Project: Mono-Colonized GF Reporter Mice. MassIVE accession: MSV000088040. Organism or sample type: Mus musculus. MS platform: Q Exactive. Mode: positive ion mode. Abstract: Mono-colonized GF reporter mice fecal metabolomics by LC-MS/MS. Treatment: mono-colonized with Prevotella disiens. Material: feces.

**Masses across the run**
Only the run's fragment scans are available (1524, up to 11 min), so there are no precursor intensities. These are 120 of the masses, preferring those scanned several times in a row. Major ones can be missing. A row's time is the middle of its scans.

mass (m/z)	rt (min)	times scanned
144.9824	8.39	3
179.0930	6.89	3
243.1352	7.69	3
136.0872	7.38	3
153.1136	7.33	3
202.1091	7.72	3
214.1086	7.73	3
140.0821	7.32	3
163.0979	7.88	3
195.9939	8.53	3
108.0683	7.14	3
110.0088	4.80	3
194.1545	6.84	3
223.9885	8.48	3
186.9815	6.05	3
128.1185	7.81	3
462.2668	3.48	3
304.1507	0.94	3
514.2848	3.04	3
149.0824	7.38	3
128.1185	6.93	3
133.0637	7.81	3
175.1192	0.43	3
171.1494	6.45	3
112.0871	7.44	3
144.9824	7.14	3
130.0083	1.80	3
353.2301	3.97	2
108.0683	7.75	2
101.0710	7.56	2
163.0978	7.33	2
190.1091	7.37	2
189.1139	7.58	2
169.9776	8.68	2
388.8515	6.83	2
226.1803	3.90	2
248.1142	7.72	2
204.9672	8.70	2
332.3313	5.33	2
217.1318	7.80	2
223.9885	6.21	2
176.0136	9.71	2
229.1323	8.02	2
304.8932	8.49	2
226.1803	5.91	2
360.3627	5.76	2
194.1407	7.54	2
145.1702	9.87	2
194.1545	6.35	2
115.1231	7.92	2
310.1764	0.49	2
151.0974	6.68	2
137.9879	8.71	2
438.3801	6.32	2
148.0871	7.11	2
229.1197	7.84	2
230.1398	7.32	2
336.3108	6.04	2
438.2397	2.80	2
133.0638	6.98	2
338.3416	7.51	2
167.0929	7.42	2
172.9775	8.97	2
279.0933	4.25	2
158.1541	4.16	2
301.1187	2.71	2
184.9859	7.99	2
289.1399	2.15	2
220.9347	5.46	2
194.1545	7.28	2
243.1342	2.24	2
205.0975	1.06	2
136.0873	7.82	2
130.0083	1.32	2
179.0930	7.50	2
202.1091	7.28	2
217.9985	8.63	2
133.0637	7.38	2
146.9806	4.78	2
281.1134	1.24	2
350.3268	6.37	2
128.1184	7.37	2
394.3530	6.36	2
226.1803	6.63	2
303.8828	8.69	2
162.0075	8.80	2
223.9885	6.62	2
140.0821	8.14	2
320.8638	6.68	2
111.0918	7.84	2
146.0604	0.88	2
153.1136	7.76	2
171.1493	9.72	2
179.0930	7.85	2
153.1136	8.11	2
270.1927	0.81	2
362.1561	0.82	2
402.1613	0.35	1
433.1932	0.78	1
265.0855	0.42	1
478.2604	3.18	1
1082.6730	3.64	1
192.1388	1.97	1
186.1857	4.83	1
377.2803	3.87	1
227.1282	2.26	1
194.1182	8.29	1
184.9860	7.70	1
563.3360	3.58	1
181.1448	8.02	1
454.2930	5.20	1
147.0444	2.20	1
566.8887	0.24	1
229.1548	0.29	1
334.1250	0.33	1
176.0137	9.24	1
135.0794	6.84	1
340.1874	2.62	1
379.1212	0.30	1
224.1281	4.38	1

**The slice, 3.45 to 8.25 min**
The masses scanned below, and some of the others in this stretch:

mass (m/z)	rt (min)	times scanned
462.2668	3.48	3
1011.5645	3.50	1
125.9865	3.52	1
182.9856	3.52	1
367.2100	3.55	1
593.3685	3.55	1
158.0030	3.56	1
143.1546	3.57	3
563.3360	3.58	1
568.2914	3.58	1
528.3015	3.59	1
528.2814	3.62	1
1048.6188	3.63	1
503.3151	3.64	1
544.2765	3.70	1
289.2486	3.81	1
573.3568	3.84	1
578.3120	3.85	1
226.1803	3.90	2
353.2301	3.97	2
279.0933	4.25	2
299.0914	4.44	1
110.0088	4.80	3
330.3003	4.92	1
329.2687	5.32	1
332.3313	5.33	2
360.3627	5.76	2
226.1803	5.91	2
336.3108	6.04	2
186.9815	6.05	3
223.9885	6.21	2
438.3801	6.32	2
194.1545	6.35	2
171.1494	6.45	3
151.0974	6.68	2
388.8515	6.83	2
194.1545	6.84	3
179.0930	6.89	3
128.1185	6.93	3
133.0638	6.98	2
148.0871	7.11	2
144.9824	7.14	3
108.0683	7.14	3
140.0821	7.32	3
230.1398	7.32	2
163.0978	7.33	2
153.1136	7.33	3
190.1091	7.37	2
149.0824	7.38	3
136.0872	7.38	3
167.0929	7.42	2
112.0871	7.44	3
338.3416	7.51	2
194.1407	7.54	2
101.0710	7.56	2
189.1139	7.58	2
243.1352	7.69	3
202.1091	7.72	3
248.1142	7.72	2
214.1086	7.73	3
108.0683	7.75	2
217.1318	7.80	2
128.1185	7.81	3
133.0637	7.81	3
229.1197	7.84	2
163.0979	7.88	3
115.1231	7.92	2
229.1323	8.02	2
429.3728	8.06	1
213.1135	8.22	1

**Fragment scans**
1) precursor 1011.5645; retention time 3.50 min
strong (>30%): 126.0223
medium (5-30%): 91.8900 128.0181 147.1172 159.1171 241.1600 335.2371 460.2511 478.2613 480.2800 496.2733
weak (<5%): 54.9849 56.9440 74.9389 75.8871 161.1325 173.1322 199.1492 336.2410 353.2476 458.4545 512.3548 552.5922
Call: Low-mass fragments fit 159.1171 C12H15+, 147.1172 C11H15+. Formula: undetermined. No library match.

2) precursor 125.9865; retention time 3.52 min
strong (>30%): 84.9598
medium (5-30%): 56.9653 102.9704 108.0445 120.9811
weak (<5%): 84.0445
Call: Probably not a sample metabolite as such: calcium adduct ion, CaC3H4NO2+. (p = 0.65)

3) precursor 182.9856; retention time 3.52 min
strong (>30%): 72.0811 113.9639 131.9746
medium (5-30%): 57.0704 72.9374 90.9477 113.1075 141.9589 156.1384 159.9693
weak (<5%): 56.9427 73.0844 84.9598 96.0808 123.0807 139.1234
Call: Probably not a sample metabolite as such: iron adduct ion, FeC5H7N2O2+. (p = 0.82)

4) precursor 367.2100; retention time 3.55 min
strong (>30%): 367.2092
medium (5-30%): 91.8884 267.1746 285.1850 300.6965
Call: Best ion formula, uncertain: C18H32NaO6+. This scan alone may not settle the call.

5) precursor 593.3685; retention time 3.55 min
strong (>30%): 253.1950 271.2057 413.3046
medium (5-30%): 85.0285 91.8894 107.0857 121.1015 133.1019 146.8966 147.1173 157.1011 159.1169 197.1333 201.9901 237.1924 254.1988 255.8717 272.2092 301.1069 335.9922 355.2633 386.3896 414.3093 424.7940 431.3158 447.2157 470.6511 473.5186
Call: Likely formula C33H52O9 ([M+H]+, ion C33H53O9+). (p = 0.88).
Peak assignments: m/z 431.3158 C27H43O4+; m/z 413.3046 C27H41O3+; m/z 355.2633 C24H35O2+; m/z 301.1069 C17H17O5+; m/z 271.2057 C19H27O+; m/z 253.1950 C19H25+; m/z 197.1333 C15H17+; m/z 159.1169 C12H15+; m/z 157.1011 C12H13+; m/z 147.1173 C11H15+; m/z 133.1019 C10H13+; m/z 121.1015 C9H13+; m/z 107.0857 C8H11+; m/z 85.0285 C4H5O2+

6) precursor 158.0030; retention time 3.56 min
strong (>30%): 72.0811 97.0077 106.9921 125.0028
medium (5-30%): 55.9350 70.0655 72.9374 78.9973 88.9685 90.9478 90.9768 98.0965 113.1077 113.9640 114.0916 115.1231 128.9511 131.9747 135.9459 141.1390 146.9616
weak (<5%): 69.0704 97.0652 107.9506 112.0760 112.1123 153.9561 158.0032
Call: Formula: undetermined. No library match.

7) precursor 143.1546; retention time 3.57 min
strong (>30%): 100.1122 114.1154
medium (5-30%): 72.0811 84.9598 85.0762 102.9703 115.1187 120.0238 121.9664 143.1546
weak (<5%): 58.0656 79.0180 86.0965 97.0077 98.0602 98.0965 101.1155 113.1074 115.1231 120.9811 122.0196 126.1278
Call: Likely formula C8H18N2 ([M+H]+, ion C8H19N2+). (p = 0.74).
Peak assignments: m/z 143.1546 C8H19N2+ precursor; m/z 113.1074 C6H13N2+ (C2H6 lost); m/z 100.1122 C6H14N+ (C2H5N lost); m/z 98.0965 C6H12N+ (C2H7N lost); m/z 85.0762 C4H9N2+ (C4H10 lost); m/z 72.0811 C4H10N+ (C4H9N lost)

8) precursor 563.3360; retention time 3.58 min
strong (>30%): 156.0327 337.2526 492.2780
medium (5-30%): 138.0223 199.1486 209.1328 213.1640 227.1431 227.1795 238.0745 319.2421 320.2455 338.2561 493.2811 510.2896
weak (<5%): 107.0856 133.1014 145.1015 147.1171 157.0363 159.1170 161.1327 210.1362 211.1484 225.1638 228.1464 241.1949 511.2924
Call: [M+NH4]+ of C27H47NO8S, probably CC(CCC(=O)NC(CO)CS(=O)(=O)O)C1CCC2C3C(O)CC4CC(O)CCC4(C)C3CC(O)C12C. (p = 0.70).
Candidates for C27H47NO8S [M+NH4]+, with the chance of each: CC(CCC(=O)NC(CO)CS(=O)(=O)O)C1CCC2C3C(O)CC4CC(O)CCC4(C)C3CC(O)C12C 70%; not listed 30%
Peak assignments: m/z 510.2896 C27H44NO6S+ (2 H2O + NH3 lost); m/z 492.2780 C27H42NO5S+; m/z 238.0745 C8H16NO5S+ (piece *C(C)CCC(=O)NC(CO)CS(=O)(=O)O); m/z 227.1795 C17H23+; m/z 227.1431 C16H19O+; m/z 213.1640 C16H21+; m/z 199.1486 C15H19+; m/z 159.1170 C12H15+; m/z 156.0327 C3H10NO4S+; m/z 138.0223 C3H8NO3S+

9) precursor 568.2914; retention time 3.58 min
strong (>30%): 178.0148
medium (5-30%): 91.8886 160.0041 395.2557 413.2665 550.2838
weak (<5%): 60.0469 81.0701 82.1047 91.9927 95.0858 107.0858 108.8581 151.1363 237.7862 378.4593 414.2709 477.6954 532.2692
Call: Appears at about the same time as scan 8, and the two masses fit one molecule, C27H47NO8S, as [M+NH4]+ there and [M+Na]+ here. Tentatively CC(CCC(=O)NC(CO)CS(=O)(=O)O)C1CCC2C3C(O)CC4CC(O)CCC4(C)C3CC(O)C12C (C27H47NO8S, [M+Na]+). (p = 0.66).
Candidates for C27H47NO8S [M+Na]+, with the chance of each: CC(CCC(=O)NC(CO)CS(=O)(=O)O)C1CCC2C3C(O)CC4CC(O)CCC4(C)C3CC(O)C12C 66%; not listed 34%
Peak assignments: m/z 550.2838 C27H45NNaO7S+ (H2O lost); m/z 413.2665 C24H38NaO4+

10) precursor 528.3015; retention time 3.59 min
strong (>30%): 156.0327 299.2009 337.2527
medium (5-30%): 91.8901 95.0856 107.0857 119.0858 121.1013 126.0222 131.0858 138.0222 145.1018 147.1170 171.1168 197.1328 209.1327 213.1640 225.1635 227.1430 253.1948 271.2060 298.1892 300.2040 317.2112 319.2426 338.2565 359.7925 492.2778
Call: Best ion formula, uncertain: C27H46NO7S+. This ion alone may not settle the call. (p = 0.54).
Peak assignments: m/z 492.2778 C27H42NO5S+ (2 H2O lost); m/z 337.2527 C24H33O+; m/z 319.2426 C24H31+; m/z 317.2112 C20H29O3+; m/z 299.2009 C20H27O2+; m/z 271.2060 C19H27O+; m/z 253.1948 C19H25+; m/z 227.1430 C16H19O+; m/z 225.1635 C17H21+; m/z 213.1640 C16H21+; m/z 209.1327 C16H17+; m/z 197.1328 C15H17+; m/z 171.1168 C13H15+; m/z 156.0327 C3H10NO4S+; m/z 147.1170 C11H15+; m/z 145.1018 C11H13+; m/z 138.0222 C3H8NO3S+; m/z 131.0858 C10H11+; m/z 126.0222 C2H8NO3S+; m/z 121.1013 C9H13+; m/z 119.0858 C9H11+; m/z 107.0857 C8H11+; m/z 95.0856 C7H11+

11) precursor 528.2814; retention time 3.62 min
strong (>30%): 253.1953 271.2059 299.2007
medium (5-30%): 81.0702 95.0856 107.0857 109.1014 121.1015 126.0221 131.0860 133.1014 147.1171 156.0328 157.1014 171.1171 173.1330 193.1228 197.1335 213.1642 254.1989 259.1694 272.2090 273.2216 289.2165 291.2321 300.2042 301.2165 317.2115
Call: Best ion formula, uncertain: C26H42NO10+. (p = 0.56).
Peak assignments: m/z 317.2115 C20H29O3+; m/z 301.2165 C20H29O2+; m/z 299.2007 C20H27O2+; m/z 291.2321 C19H31O2+; m/z 289.2165 C19H29O2+; m/z 273.2216 C19H29O+; m/z 271.2059 C19H27O+; m/z 259.1694 C17H23O2+; m/z 253.1953 C19H25+; m/z 213.1642 C16H21+; m/z 197.1335 C15H17+; m/z 193.1228 C12H17O2+; m/z 173.1330 C13H17+; m/z 171.1171 C13H15+; m/z 157.1014 C12H13+; m/z 147.1171 C11H15+; m/z 133.1014 C10H13+; m/z 131.0860 C10H11+; m/z 121.1015 C9H13+; m/z 109.1014 C8H13+; m/z 107.0857 C8H11+; m/z 95.0856 C7H11+; m/z 81.0702 C6H9+

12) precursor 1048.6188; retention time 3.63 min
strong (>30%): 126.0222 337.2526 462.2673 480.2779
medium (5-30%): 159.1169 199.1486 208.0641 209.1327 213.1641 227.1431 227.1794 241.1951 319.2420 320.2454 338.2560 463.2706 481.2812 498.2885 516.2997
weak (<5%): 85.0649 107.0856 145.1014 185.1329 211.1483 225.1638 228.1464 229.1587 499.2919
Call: Likely Taurocholic acid, CC(CCC(=O)NCCS(=O)(=O)O)C1CCC2C3C(O)CC4CC(O)CCC4(C)C3CC(O)C12C or a close isomer (C26H45NO7S, [2M+NH4]+). (p = 0.75). Likely class: Steroids and steroid derivatives. This ion alone may not settle the call.
Peak assignments: m/z 241.1951 C18H25+; m/z 227.1794 C17H23+; m/z 227.1431 C16H19O+; m/z 213.1641 C16H21+; m/z 211.1483 C16H19+; m/z 208.0641 C7H14NO4S+; m/z 199.1486 C15H19+; m/z 159.1169 C12H15+; m/z 126.0222 C2H8NO3S+

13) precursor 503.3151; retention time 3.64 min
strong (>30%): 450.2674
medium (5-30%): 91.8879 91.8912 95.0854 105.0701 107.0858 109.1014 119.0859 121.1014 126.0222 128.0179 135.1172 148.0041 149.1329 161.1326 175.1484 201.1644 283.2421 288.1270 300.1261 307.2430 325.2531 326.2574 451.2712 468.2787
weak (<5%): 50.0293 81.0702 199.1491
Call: Tentatively CC(CC(=O)NCCS(=O)(=O)O)C1CCC2C3C(O)CC4CC(O)CCC4(C)C3CCC12C (C25H43NO6S, [M+NH4]+). (p = 0.58).
Candidates for C25H43NO6S [M+NH4]+, with the chance of each: CC(CC(=O)NCCS(=O)(=O)O)C1CCC2C3C(O)CC4CC(O)CCC4(C)C3CCC12C 58%; CC(CC(=O)NCCS(=O)(=O)O)C1CCC2C1C(C)CC1C2C(O)CC2CC(O)CCC21C 8%; not listed 34%
Peak assignments: m/z 468.2787 C25H42NO5S+ (H2O + NH3 lost); m/z 450.2674 C25H40NO4S+ (2 H2O + NH3 lost); m/z 325.2531 C23H33O+; m/z 300.1261 C14H22NO4S+; m/z 288.1270 C13H22NO4S+; m/z 201.1644 C15H21+; m/z 199.1491 C15H19+; m/z 175.1484 C13H19+; m/z 161.1326 C12H17+; m/z 149.1329 C11H17+; m/z 135.1172 C10H15+; m/z 126.0222 C2H8NO3S+; m/z 121.1014 C9H13+; m/z 119.0859 C9H11+; m/z 109.1014 C8H13+; m/z 107.0858 C8H11+; m/z 105.0701 C8H9+; m/z 95.0854 C7H11+; m/z 81.0702 C6H9+

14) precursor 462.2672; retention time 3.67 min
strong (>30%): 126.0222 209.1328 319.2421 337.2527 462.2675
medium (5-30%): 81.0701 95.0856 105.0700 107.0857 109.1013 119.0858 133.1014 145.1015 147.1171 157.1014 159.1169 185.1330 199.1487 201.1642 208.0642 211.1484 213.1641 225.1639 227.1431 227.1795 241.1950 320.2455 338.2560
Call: Best ion formula, uncertain: C26H40NO4S+. (p = 0.64).
Peak assignments: m/z 462.2675 C26H40NO4S+ precursor; m/z 337.2527 C24H33O+; m/z 319.2421 C24H31+; m/z 241.1950 C18H25+; m/z 227.1795 C17H23+; m/z 227.1431 C16H19O+; m/z 225.1639 C17H21+; m/z 213.1641 C16H21+; m/z 211.1484 C16H19+; m/z 209.1328 C16H17+; m/z 208.0642 C7H14NO4S+; m/z 201.1642 C15H21+; m/z 199.1487 C15H19+; m/z 185.1330 C14H17+; m/z 159.1169 C12H15+; m/z 157.1014 C12H13+; m/z 147.1171 C11H15+; m/z 145.1015 C11H13+; m/z 133.1014 C10H13+; m/z 126.0222 C2H8NO3S+; m/z 119.0858 C9H11+; m/z 109.1013 C8H13+; m/z 107.0857 C8H11+; m/z 105.0700 C8H9+; m/z 95.0856 C7H11+; m/z 81.0701 C6H9+

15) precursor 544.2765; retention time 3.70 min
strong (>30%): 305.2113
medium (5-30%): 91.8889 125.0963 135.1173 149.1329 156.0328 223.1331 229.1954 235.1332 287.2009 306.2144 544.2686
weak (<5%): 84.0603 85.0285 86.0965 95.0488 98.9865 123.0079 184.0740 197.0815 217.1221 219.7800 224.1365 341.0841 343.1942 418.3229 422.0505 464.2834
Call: Best ion formula, uncertain: C26H42NO11+. (p = 0.69).
Peak assignments: m/z 305.2113 C19H29O3+; m/z 287.2009 C19H27O2+; m/z 235.1332 C14H19O3+; m/z 229.1954 C17H25+; m/z 223.1331 C13H19O3+; m/z 197.0815 C10H13O4+; m/z 149.1329 C11H17+; m/z 135.1173 C10H15+; m/z 125.0963 C8H13O+

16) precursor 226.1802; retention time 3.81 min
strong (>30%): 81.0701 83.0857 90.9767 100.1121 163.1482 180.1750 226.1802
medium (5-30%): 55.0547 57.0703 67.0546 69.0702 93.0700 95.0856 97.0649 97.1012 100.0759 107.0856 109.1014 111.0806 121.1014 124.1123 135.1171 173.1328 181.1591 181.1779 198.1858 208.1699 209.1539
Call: Best ion formula, uncertain: C13H24NO2+. (p = 0.88).
Peak assignments: m/z 226.1802 C13H24NO2+ precursor; m/z 209.1539 C13H21O2+ (NH3 lost); m/z 208.1699 C13H22NO+ (H2O lost); m/z 198.1858 C12H24NO+ (CO lost); m/z 181.1591 C12H21O+ (CH3NO lost); m/z 180.1750 C12H22N+ (CH2O2 lost); m/z 173.1328 C13H17+ (2 H2O + NH3 lost); m/z 163.1482 C12H19+ (CH5NO2 lost); m/z 135.1171 C10H15+ (C3H9NO2 lost); m/z 124.1123 C8H14N+; m/z 121.1014 C9H13+; m/z 111.0806 C7H11O+; m/z 109.1014 C8H13+; m/z 107.0856 C8H11+; m/z 100.1121 C6H14N+; m/z 100.0759 C5H10NO+; m/z 97.1012 C7H13+; m/z 97.0649 C6H9O+; m/z 95.0856 C7H11+; m/z 93.0700 C7H9+; m/z 83.0857 C6H11+; m/z 81.0701 C6H9+; m/z 69.0702 C5H9+; m/z 67.0546 C5H7+; m/z 57.0703 C4H9+; m/z 55.0547 C4H7+

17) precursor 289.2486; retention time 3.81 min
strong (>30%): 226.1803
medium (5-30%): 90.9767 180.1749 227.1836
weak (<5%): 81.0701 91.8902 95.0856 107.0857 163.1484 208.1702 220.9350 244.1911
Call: Best ion formula, uncertain: C15H33N2O3+. (p = 0.61).
Peak assignments: m/z 244.1911 C13H26NO3+ (C2H7N lost); m/z 226.1803 C13H24NO2+; m/z 180.1749 C12H22N+

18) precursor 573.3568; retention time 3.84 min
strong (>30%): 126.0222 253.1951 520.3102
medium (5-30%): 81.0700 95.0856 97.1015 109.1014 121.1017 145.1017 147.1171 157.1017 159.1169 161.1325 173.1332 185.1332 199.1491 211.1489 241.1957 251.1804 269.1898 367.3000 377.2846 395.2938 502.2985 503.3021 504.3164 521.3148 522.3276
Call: Likely formula C29H49NO7S ([M+NH4]+, ion C29H53N2O7S+). (p = 0.86). Likely class: Steroids and steroid derivatives.
Peak assignments: m/z 520.3102 C29H46NO5S+ (2 H2O + NH3 lost); m/z 502.2985 C29H44NO4S+; m/z 367.3000 C26H39O+; m/z 269.1898 C19H25O+; m/z 253.1951 C19H25+; m/z 241.1957 C18H25+; m/z 211.1489 C16H19+; m/z 199.1491 C15H19+; m/z 185.1332 C14H17+; m/z 173.1332 C13H17+; m/z 161.1325 C12H17+; m/z 159.1169 C12H15+; m/z 157.1017 C12H13+; m/z 147.1171 C11H15+; m/z 145.1017 C11H13+; m/z 126.0222 C2H8NO3S+; m/z 121.1017 C9H13+; m/z 109.1014 C8H13+; m/z 97.1015 C7H13+; m/z 95.0856 C7H11+; m/z 81.0700 C6H9+

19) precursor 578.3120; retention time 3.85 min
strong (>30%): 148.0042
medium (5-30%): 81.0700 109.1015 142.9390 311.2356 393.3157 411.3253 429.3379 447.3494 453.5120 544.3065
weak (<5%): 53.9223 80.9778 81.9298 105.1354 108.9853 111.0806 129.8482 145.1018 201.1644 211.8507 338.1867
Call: Comes out with scan 18, and together they fit one molecule, C29H49NO7S, as [M+NH4]+ there and [M+Na]+ here. The ion is then C29H49NNaO7S+.
Peak assignments: m/z 447.3494 C28H47O4+; m/z 429.3379 C28H45O3+; m/z 311.2356 C20H32NaO+; m/z 201.1644 C15H21+; m/z 145.1018 C11H13+; m/z 111.0806 C7H11O+; m/z 109.1015 C8H13+; m/z 81.0700 C6H9+

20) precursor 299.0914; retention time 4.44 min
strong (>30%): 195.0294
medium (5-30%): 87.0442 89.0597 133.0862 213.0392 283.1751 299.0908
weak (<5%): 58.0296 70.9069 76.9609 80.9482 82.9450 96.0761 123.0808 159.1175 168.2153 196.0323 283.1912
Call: Likely formula C17H14O5 ([M+H]+, ion C17H15O5+). (p = 0.93).
Candidates for C17H14O5 [M+H]+, with the chance of each: Lawinal, Cc1c(O)c(C=O)c2c(c1O)C(=O)CC(c1ccccc1)O2 4%; O=Cc1c(O)c(C=O)c2c(c1O)CCC(c1ccccc1)O2 4%; 8-formyl7-hydroxy-5-methoxyflavanone, COc1cc(O)c(C=O)c2c1C(=O)CC(c1ccccc1)O2 3%; not listed 89%
Peak assignments: m/z 299.0908 C17H15O5+ precursor; m/z 195.0294 C9H7O5+; m/z 87.0442 C4H7O2+

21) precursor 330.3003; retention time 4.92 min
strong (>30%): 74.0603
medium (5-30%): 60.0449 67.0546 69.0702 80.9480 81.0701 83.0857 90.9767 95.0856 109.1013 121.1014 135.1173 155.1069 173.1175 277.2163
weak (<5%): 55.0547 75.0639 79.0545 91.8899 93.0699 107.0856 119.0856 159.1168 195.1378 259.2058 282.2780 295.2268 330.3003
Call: Composition C19H40NO3+; not identified further. (p = 0.93).
Peak assignments: m/z 330.3003 C19H40NO3+ precursor; m/z 173.1175 C9H17O3+; m/z 155.1069 C9H15O2+; m/z 135.1173 C10H15+; m/z 121.1014 C9H13+; m/z 109.1013 C8H13+; m/z 107.0856 C8H11+; m/z 95.0856 C7H11+; m/z 83.0857 C6H11+; m/z 81.0701 C6H9+; m/z 79.0545 C6H7+; m/z 74.0603 C3H8NO+; m/z 69.0702 C5H9+; m/z 67.0546 C5H7+; m/z 60.0449 C2H6NO+

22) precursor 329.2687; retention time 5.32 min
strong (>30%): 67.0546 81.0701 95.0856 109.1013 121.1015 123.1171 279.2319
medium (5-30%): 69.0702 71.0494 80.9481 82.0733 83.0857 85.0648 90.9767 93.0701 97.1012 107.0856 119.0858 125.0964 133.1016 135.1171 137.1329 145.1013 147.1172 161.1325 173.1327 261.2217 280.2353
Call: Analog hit: 8-hydroxy-8-(3-octyloxiran-2-yl)octanoic acid | CCCCCCCCC1OC1C(O)CCCCCCC(=O)O | [M+H]+ | delta +14.0157 | +CH2. 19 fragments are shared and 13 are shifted. Formula C19H36O4, [M+H]+. The link is tentative.
Peak assignments: m/z 279.2319 C18H31O2+; m/z 261.2217 C18H29O+; m/z 173.1327 C13H17+; m/z 161.1325 C12H17+; m/z 147.1172 C11H15+; m/z 145.1013 C11H13+; m/z 137.1329 C10H17+; m/z 135.1171 C10H15+; m/z 133.1016 C10H13+; m/z 125.0964 C8H13O+; m/z 123.1171 C9H15+; m/z 121.1015 C9H13+; m/z 119.0858 C9H11+; m/z 109.1013 C8H13+; m/z 107.0856 C8H11+; m/z 97.1012 C7H13+; m/z 95.0856 C7H11+; m/z 93.0701 C7H9+; m/z 85.0648 C5H9O+; m/z 83.0857 C6H11+; m/z 81.0701 C6H9+

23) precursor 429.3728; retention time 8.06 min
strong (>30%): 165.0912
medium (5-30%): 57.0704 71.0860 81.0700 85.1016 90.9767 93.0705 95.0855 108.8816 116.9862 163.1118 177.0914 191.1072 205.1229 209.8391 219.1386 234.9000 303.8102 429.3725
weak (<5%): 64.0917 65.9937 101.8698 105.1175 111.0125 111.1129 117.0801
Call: Composition C29H49O2+; not identified further. (p = 0.93).
Peak assignments: m/z 429.3725 C29H49O2+ precursor; m/z 219.1386 C14H19O2+; m/z 205.1229 C13H17O2+; m/z 191.1072 C12H15O2+; m/z 177.0914 C11H13O2+; m/z 165.0912 C10H13O2+; m/z 163.1118 C11H15O+; m/z 95.0855 C7H11+; m/z 93.0705 C7H9+; m/z 85.1016 C6H13+; m/z 81.0700 C6H9+; m/z 71.0860 C5H11+; m/z 57.0704 C4H9+

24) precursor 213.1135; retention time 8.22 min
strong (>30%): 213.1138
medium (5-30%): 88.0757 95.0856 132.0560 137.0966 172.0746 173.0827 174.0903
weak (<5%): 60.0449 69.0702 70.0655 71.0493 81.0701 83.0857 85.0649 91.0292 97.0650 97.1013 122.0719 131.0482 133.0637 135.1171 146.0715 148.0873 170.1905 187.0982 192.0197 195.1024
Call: Best ion formula, uncertain: C12H13N4+. This ion alone may not settle the call. (p = 0.72).
Peak assignments: m/z 213.1138 C12H13N4+ precursor; m/z 187.0982 C10H11N4+ (C2H2 lost); m/z 174.0903 C9H10N4+•; m/z 173.0827 C9H9N4+ (C3H4 lost); m/z 172.0746 C9H8N4+•; m/z 148.0873 C8H10N3+ (C4H3N lost); m/z 146.0715 C8H8N3+ (C4H5N lost); m/z 133.0637 C7H7N3+•; m/z 132.0560 C7H6N3+ (C5H7N lost); m/z 131.0482 C7H5N3+•; m/z 122.0719 C6H8N3+ (C6H5N lost); m/z 91.0292 C5H3N2+; m/z 81.0701 C6H9+; m/z 70.0655 C4H8N+; m/z 69.0702 C5H9+

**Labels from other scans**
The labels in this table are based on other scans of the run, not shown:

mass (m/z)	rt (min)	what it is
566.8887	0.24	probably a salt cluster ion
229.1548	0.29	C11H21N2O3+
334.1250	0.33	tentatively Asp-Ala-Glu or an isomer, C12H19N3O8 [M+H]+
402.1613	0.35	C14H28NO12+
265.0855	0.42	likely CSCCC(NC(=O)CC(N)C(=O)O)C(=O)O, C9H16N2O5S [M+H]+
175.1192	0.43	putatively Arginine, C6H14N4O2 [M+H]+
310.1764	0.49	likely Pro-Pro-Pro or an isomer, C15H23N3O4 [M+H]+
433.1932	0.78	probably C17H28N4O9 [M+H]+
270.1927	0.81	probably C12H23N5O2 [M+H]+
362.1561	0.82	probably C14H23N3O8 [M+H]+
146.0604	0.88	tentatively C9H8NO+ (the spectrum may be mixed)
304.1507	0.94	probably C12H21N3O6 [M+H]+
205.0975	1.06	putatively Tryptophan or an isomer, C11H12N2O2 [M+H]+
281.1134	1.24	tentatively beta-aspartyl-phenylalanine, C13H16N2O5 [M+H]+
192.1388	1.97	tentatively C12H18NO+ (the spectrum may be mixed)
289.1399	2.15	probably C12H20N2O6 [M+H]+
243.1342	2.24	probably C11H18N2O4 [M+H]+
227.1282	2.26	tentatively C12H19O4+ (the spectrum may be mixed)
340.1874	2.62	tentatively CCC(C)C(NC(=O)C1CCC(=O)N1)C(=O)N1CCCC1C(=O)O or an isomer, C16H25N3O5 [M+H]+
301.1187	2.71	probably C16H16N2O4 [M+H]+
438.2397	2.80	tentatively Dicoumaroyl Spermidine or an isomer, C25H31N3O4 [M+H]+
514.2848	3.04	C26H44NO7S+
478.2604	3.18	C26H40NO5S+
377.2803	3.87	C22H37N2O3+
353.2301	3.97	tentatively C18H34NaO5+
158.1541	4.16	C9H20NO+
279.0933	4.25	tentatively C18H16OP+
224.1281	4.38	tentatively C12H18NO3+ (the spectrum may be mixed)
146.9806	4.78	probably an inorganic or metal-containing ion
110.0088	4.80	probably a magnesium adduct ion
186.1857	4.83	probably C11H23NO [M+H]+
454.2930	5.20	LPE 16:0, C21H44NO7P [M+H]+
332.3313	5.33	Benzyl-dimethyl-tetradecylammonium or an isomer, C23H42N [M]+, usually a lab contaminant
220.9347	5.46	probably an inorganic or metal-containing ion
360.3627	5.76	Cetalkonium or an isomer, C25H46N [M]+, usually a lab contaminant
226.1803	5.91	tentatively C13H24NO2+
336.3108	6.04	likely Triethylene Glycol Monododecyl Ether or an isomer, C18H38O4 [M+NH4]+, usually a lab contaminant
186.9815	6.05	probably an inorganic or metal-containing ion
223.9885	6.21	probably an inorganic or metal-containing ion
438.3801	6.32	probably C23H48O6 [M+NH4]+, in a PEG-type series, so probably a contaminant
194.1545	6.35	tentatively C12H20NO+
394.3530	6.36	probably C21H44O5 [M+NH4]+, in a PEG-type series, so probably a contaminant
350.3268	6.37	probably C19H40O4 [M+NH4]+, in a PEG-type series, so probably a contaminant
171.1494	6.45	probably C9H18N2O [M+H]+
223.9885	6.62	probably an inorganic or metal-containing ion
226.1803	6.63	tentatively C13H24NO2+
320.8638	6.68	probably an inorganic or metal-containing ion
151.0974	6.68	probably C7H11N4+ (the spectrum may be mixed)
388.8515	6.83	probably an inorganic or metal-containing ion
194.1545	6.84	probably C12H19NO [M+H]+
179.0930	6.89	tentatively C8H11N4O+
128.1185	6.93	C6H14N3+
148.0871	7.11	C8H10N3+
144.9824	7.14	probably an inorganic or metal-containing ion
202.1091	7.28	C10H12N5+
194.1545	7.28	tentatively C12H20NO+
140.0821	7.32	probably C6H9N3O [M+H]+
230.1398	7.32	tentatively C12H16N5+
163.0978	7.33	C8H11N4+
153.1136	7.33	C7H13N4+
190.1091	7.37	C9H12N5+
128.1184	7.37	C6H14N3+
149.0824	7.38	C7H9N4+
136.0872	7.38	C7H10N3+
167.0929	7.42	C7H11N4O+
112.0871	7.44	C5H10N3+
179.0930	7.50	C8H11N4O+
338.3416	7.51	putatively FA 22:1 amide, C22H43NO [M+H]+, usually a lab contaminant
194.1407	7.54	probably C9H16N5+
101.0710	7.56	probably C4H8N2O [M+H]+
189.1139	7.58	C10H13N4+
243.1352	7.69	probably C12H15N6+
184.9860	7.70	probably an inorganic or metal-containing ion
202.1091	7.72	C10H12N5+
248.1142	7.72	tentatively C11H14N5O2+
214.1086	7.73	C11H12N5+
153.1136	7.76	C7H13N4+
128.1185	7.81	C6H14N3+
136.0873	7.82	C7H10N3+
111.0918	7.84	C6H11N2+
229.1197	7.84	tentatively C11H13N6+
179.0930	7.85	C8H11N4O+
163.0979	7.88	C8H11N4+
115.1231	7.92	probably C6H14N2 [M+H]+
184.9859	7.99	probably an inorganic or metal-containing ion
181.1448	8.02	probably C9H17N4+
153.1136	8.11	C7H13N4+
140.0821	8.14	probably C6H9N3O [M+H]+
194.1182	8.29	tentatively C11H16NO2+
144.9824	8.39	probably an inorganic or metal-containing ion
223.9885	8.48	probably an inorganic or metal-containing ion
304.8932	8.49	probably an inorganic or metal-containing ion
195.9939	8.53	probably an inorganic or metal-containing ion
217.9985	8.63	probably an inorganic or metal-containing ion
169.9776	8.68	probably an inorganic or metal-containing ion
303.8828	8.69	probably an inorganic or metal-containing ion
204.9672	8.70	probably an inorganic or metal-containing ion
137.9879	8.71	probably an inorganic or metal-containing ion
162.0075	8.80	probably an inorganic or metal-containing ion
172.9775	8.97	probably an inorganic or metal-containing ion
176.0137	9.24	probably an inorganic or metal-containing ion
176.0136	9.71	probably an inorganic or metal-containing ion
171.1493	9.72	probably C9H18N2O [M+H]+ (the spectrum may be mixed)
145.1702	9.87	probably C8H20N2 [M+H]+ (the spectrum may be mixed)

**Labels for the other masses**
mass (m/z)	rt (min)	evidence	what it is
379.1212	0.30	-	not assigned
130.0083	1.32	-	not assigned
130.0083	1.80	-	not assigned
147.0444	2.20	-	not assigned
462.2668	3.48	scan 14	tentatively C26H40NO4S+
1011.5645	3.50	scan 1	not assigned
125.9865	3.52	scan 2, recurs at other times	probably a calcium adduct ion (perhaps background, or a peak's tail)
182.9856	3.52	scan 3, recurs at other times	probably an iron adduct ion (perhaps background, or a peak's tail)
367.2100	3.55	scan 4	tentatively C18H32NaO6+
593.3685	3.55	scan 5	probably C33H52O9 [M+H]+
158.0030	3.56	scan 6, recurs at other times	not assigned (perhaps background, or a peak's tail)
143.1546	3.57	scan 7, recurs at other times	probably C8H18N2 [M+H]+ (perhaps background, or a peak's tail)
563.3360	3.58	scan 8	likely CC(CCC(=O)NC(CO)CS(=O)(=O)O)C1CCC2C3C(O)CC4CC(O)CCC4(C)C3CC(O)C12C, C27H47NO8S [M+NH4]+
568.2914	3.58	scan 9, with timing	probably [M+Na]+ of the molecule that gives 563.3360 (C27H47NO8S)
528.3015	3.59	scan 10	tentatively C27H46NO7S+
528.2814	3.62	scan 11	tentatively C26H42NO10+
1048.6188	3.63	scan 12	likely Taurocholic acid or an isomer, C26H45NO7S [2M+NH4]+
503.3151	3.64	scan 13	tentatively CC(CC(=O)NCCS(=O)(=O)O)C1CCC2C3C(O)CC4CC(O)CCC4(C)C3CCC12C, C25H43NO6S [M+NH4]+
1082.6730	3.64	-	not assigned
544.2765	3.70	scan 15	tentatively C26H42NO11+
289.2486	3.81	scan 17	tentatively C15H33N2O3+
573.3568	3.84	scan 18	probably C29H49NO7S [M+NH4]+
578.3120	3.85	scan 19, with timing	probably [M+Na]+ of the molecule that gives 573.3568 (C29H49NO7S)
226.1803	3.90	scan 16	tentatively C13H24NO2+
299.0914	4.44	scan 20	probably C17H14O5 [M+H]+
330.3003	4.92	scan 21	C19H40NO3+
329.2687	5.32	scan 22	probably C19H36O4 [M+H]+
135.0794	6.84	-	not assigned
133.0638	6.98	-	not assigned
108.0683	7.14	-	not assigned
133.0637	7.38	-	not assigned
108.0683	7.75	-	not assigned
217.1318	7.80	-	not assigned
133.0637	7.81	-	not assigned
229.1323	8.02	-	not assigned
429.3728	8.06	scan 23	C29H49O2+
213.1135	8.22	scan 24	tentatively C12H13N4+

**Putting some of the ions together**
- At 3.58 min, 2 masses probably come from one molecule, likely CC(CCC(=O)NC(CO)CS(=O)(=O)O)C1CCC2C3C(O)CC4CC(O)CCC4(C)C3CC(O)C12C (C27H47NO8S): 563.3360 [M+NH4]+ and 568.2914 [M+Na]+.
- At 3.84 min, 2 masses probably come from one molecule, C29H49NO7S: 573.3568 [M+NH4]+ and 578.3120 [M+Na]+.